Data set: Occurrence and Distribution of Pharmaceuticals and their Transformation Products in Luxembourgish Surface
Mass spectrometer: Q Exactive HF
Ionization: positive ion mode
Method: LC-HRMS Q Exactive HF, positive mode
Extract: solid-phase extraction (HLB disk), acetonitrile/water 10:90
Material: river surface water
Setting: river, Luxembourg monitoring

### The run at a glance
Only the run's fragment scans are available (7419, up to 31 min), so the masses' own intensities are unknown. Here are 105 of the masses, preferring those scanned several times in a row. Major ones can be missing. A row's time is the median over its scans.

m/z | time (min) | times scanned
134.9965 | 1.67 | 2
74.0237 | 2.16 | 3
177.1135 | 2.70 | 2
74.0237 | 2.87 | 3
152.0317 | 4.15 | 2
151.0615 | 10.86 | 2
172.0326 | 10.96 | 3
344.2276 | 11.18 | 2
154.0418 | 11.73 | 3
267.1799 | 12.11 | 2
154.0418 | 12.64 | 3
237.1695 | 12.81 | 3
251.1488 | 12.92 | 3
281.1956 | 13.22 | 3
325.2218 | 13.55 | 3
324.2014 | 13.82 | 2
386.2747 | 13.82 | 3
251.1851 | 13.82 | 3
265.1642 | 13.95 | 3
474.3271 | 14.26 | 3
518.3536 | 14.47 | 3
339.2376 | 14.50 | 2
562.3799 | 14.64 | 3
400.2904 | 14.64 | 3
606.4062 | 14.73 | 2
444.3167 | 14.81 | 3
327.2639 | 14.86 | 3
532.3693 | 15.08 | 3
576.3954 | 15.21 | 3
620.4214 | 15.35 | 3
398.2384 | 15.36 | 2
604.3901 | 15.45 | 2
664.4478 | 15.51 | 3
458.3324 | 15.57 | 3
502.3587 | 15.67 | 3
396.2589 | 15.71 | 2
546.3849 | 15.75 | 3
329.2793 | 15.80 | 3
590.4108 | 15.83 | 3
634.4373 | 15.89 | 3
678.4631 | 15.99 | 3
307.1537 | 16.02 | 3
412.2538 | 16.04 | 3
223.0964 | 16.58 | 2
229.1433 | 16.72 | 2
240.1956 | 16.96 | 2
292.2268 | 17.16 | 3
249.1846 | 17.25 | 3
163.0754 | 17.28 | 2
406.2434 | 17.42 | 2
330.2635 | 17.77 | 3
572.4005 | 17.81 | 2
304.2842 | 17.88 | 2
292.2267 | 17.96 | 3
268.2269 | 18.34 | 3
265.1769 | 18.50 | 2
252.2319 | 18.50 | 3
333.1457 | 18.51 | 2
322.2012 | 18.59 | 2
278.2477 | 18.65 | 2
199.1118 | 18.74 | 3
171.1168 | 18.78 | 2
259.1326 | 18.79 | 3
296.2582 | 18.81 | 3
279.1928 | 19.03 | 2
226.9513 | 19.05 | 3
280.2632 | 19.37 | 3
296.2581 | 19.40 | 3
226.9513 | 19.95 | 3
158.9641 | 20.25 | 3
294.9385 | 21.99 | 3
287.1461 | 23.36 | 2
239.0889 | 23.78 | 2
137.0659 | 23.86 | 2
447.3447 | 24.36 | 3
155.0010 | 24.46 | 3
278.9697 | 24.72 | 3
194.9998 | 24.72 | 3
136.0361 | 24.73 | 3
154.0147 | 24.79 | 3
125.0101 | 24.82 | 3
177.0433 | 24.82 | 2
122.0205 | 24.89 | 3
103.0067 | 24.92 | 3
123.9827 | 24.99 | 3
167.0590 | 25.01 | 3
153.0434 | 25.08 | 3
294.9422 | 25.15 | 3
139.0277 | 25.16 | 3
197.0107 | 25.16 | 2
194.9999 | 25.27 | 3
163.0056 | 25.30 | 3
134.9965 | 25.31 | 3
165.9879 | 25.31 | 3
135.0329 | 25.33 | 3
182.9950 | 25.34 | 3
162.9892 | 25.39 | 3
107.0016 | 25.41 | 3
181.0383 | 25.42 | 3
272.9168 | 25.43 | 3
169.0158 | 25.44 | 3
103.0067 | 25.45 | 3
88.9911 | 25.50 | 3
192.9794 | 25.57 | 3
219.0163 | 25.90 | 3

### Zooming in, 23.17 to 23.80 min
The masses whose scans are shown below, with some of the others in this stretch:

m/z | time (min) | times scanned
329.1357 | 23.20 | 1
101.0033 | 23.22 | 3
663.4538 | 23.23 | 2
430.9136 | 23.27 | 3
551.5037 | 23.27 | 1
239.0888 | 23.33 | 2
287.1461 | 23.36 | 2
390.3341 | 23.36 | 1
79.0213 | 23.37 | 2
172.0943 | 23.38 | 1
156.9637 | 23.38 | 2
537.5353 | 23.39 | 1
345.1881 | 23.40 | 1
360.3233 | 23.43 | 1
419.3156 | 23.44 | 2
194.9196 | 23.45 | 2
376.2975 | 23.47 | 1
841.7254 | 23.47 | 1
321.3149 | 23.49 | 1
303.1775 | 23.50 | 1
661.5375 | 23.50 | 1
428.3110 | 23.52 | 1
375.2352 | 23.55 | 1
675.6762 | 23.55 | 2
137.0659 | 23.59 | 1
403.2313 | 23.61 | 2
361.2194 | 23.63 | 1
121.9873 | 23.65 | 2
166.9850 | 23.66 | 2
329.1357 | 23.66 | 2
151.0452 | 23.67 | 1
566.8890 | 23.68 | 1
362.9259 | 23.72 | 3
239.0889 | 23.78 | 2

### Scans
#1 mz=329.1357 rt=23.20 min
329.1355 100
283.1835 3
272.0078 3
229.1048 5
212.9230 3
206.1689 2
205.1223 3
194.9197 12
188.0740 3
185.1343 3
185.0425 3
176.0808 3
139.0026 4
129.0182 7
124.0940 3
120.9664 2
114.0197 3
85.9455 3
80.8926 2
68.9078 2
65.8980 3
Tentative composition C17H22NaO5+. This scan alone may not settle the call.

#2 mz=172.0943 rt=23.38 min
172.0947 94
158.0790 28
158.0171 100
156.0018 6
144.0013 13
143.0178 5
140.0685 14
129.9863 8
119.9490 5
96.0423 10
Likely magnesium adduct ion: MgC7H16O3+.

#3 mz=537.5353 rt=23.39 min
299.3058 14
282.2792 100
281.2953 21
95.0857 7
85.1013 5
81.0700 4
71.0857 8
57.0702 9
[M+H]+ of C34H68N2O2; probably N-[2-(hexadecanoylamino)ethyl]hexadecanamide, CCCCCCCCCCCCCCCC(=O)NCCNC(=O)CCCCCCCCCCCCCCC or a near isomer. Class: Fatty Acyls.
Assigned peaks: 57.0702: C4H9+ | 71.0857: C5H11+ | 81.0700: C6H9+ | 85.1013: C6H13+ | 95.0857: C7H11+ | 281.2953: C18H37N2+ | 282.2792: C18H36NO+ | 299.3058: C18H39N2O+

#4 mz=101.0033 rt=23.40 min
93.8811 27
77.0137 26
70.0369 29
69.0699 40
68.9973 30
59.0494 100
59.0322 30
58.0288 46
Composition C2H6NaOS+; not identified further. This ion alone may not settle the call.

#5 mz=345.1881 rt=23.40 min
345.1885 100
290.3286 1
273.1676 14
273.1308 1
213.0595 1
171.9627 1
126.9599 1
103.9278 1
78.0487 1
Ion C15H30NaO7+, likely [M+Na]+ of C15H30O7; structure open. This scan alone may not settle the call.
Assigned peaks: 273.1308: C11H22NaO6+ loss of C4H8O | 273.1676: C12H26NaO5+ loss of C3H4O2 | 345.1885: C15H30NaO7+ precursor
Chance of each structure for C15H30O7 [M+Na]+: 0.40 CCCCOCCOCCOCCOCCOCCC(=O)O | 0.03 CC(O)COC(C)COC(C)COC(C)COCCC(=O)O | 0.57 other

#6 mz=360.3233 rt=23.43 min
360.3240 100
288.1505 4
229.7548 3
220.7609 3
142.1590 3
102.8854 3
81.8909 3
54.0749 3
Composition C22H43NNaO+; not identified further. This ion alone may not settle the call.

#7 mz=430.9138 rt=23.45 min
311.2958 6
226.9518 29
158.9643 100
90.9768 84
Reads as salt cluster ion.

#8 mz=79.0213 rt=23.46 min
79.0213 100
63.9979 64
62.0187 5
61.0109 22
C2H6OS, seen as [M+H]+; assigned to Dimethyl sulfoxide, C[S+](C)[O-].
Assigned peaks: 61.0109: C2H5S+ loss of H2O | 79.0213: C2H7OS+ precursor
Chance of each structure for C2H6OS [M+H]+: 0.90 Dimethyl sulfoxide, C[S+](C)[O-] | 0.10 other

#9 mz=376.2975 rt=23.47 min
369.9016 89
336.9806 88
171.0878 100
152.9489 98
Composition C22H43KNO+; not identified further. This ion alone may not settle the call.

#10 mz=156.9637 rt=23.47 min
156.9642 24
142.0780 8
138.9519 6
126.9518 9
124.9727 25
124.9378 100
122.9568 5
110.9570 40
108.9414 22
Reads as inorganic or metal-containing ion.

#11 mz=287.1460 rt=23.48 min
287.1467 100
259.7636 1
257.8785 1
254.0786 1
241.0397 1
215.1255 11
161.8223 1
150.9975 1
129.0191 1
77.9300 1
Tentative composition C12H24NaO6+.
Assigned peaks: 129.0191: C5H5O4+ | 215.1255: C9H20NaO4+ loss of C3H4O2 | 287.1467: C12H24NaO6+ precursor

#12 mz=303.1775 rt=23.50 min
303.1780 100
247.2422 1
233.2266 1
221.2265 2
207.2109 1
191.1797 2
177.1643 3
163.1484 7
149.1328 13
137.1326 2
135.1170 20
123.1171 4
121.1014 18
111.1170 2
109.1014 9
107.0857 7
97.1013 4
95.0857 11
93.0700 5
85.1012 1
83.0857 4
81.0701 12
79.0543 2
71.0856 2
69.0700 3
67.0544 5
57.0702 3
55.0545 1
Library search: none. Ranked ion formulas (unconfirmed): C19H27OS+, score 0.16. By mass alone: 163.1484 C12H19+, 149.1328 C11H17+, 137.1326 C10H17+, 135.1170 C10H15+, 123.1171 C9H15+, 121.1014 C9H13+, 111.1170 C8H15+, 109.1014 C8H13+, 107.0857 C8H11+, 97.1013 C7H13+, 95.0857 C7H11+, 93.0700 C7H9+, 85.1012 C6H13+, 83.0857 C6H11+, 81.0701 C6H9+, 79.0543 C6H7+, 71.0856 C5H11+, 69.0700 C5H9+, 67.0544 C5H7+, 57.0702 C4H9+, 55.0545 C4H7+.

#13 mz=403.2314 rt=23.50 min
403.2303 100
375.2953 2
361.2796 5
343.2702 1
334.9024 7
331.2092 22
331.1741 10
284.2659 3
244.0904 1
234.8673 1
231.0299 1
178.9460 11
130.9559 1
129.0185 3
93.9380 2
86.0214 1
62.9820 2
Tentative composition C18H36NaO8+. Class: Carboxylic acids and derivatives. This scan alone may not settle the call.
Assigned peaks: 129.0185: C5H5O4+ | 331.2092: C15H32NaO6+ loss of C3H4O2 | 403.2303: C18H36NaO8+ precursor
Chance of each structure for C18H36O8 [M+Na]+: 0.29 CCC(C)COCCOCCOCCOCCOCCOCCC(=O)O | 0.18 CCCCCOCCOCCOCCOCCOCCOCCC(=O)O | 0.53 other

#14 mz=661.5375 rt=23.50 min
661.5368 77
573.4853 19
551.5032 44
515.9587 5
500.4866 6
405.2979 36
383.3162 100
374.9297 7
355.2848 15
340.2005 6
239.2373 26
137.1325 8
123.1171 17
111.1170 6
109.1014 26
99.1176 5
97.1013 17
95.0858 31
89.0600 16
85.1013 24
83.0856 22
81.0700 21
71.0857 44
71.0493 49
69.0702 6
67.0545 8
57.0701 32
Ion C39H74NaO6+, likely [M+Na]+ of C39H74O6; structure open. Class: Glycerolipids.
Assigned peaks: 57.0701: C4H9+ | 67.0545: C5H7+ | 69.0702: C5H9+ | 71.0493: C4H7O+ | 71.0857: C5H11+ | 81.0700: C6H9+ | 83.0856: C6H11+ | 85.1013: C6H13+ | 95.0858: C7H11+ | 97.1013: C7H13+ | 99.1176: C7H15+ | 109.1014: C8H13+ | 111.1170: C8H15+ | 123.1171: C9H15+ | 137.1325: C10H17+ | 239.2373: C16H31O+ | 405.2979: C23H42NaO4+ | 661.5368: C39H74NaO6+ precursor

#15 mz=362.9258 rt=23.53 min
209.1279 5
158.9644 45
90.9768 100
Reads as salt cluster ion.

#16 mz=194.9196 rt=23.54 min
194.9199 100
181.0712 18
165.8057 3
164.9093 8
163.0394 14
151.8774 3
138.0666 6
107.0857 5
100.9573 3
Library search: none. Formula: undetermined. Mass differences fit CH2O to 164.9093.

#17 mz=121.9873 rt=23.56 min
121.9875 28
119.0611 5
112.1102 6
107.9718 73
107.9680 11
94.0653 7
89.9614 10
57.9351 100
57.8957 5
Reads as inorganic or metal-containing ion.

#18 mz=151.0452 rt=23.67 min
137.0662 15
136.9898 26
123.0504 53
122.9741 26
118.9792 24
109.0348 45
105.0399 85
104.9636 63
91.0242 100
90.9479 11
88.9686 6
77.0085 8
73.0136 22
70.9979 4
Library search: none. Formula: undetermined. Mass differences fit CO to 123.0504, C2H2O to 109.0348, CH2O2 to 105.0399, C2H4O2 to 91.0242.

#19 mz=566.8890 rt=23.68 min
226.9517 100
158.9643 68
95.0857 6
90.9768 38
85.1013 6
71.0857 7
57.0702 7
Reads as salt cluster ion.

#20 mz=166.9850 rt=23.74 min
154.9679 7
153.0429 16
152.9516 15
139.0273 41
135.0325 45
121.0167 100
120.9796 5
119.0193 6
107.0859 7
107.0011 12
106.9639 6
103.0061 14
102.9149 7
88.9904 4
Reads as inorganic or metal-containing ion. This scan alone may not settle the call.

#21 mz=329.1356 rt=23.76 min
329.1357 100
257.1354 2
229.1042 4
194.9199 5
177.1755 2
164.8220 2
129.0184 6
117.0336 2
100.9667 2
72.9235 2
Tentative composition C17H22NaO5+.

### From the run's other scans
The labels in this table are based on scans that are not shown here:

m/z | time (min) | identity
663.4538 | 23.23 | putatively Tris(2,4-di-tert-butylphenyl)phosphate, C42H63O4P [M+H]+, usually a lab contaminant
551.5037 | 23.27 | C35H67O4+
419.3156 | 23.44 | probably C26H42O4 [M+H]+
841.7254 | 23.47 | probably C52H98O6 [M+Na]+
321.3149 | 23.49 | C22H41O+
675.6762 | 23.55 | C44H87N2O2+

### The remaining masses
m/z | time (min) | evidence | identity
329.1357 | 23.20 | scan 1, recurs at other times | tentatively C17H22NaO5+ (perhaps background, or a peak's tail)
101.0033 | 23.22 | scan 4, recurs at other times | probably C2H6NaOS+ (perhaps background, or a peak's tail)
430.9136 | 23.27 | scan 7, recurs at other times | probably a salt cluster ion (perhaps background, or a peak's tail)
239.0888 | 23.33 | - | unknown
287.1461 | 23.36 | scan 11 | tentatively C12H24NaO6+
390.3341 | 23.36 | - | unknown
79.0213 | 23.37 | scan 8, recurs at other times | Dimethyl sulfoxide, C2H6OS [M+H]+, usually a lab contaminant (perhaps background, or a peak's tail)
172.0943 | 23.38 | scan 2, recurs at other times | probably a magnesium adduct ion (perhaps background, or a peak's tail)
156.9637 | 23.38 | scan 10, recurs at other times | probably an inorganic or metal-containing ion (perhaps background, or a peak's tail)
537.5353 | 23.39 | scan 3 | likely N-[2-(hexadecanoylamino)ethyl]hexadecanamide or an isomer, C34H68N2O2 [M+H]+, usually a lab contaminant
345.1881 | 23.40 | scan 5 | probably C15H30O7 [M+Na]+
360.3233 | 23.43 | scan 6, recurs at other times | probably C22H43NNaO+ (perhaps background, or a peak's tail)
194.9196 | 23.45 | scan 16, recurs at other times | unknown (perhaps background, or a peak's tail)
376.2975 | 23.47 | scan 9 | probably C22H43KNO+
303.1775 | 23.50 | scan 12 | unknown
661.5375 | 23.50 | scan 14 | probably C39H74O6 [M+Na]+
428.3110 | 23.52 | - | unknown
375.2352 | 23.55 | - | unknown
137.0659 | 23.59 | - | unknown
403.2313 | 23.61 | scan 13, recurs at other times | tentatively C18H36NaO8+ (perhaps background, or a peak's tail)
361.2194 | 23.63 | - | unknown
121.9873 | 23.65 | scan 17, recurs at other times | probably an inorganic or metal-containing ion (perhaps background, or a peak's tail)
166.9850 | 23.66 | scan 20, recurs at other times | probably an inorganic or metal-containing ion (perhaps background, or a peak's tail)
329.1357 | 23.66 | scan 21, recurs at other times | tentatively C17H22NaO5+ (perhaps background, or a peak's tail)
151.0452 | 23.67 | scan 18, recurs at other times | unknown (perhaps background, or a peak's tail)
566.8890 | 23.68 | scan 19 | probably a salt cluster ion
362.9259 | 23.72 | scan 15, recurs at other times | probably a salt cluster ion (perhaps background, or a peak's tail)
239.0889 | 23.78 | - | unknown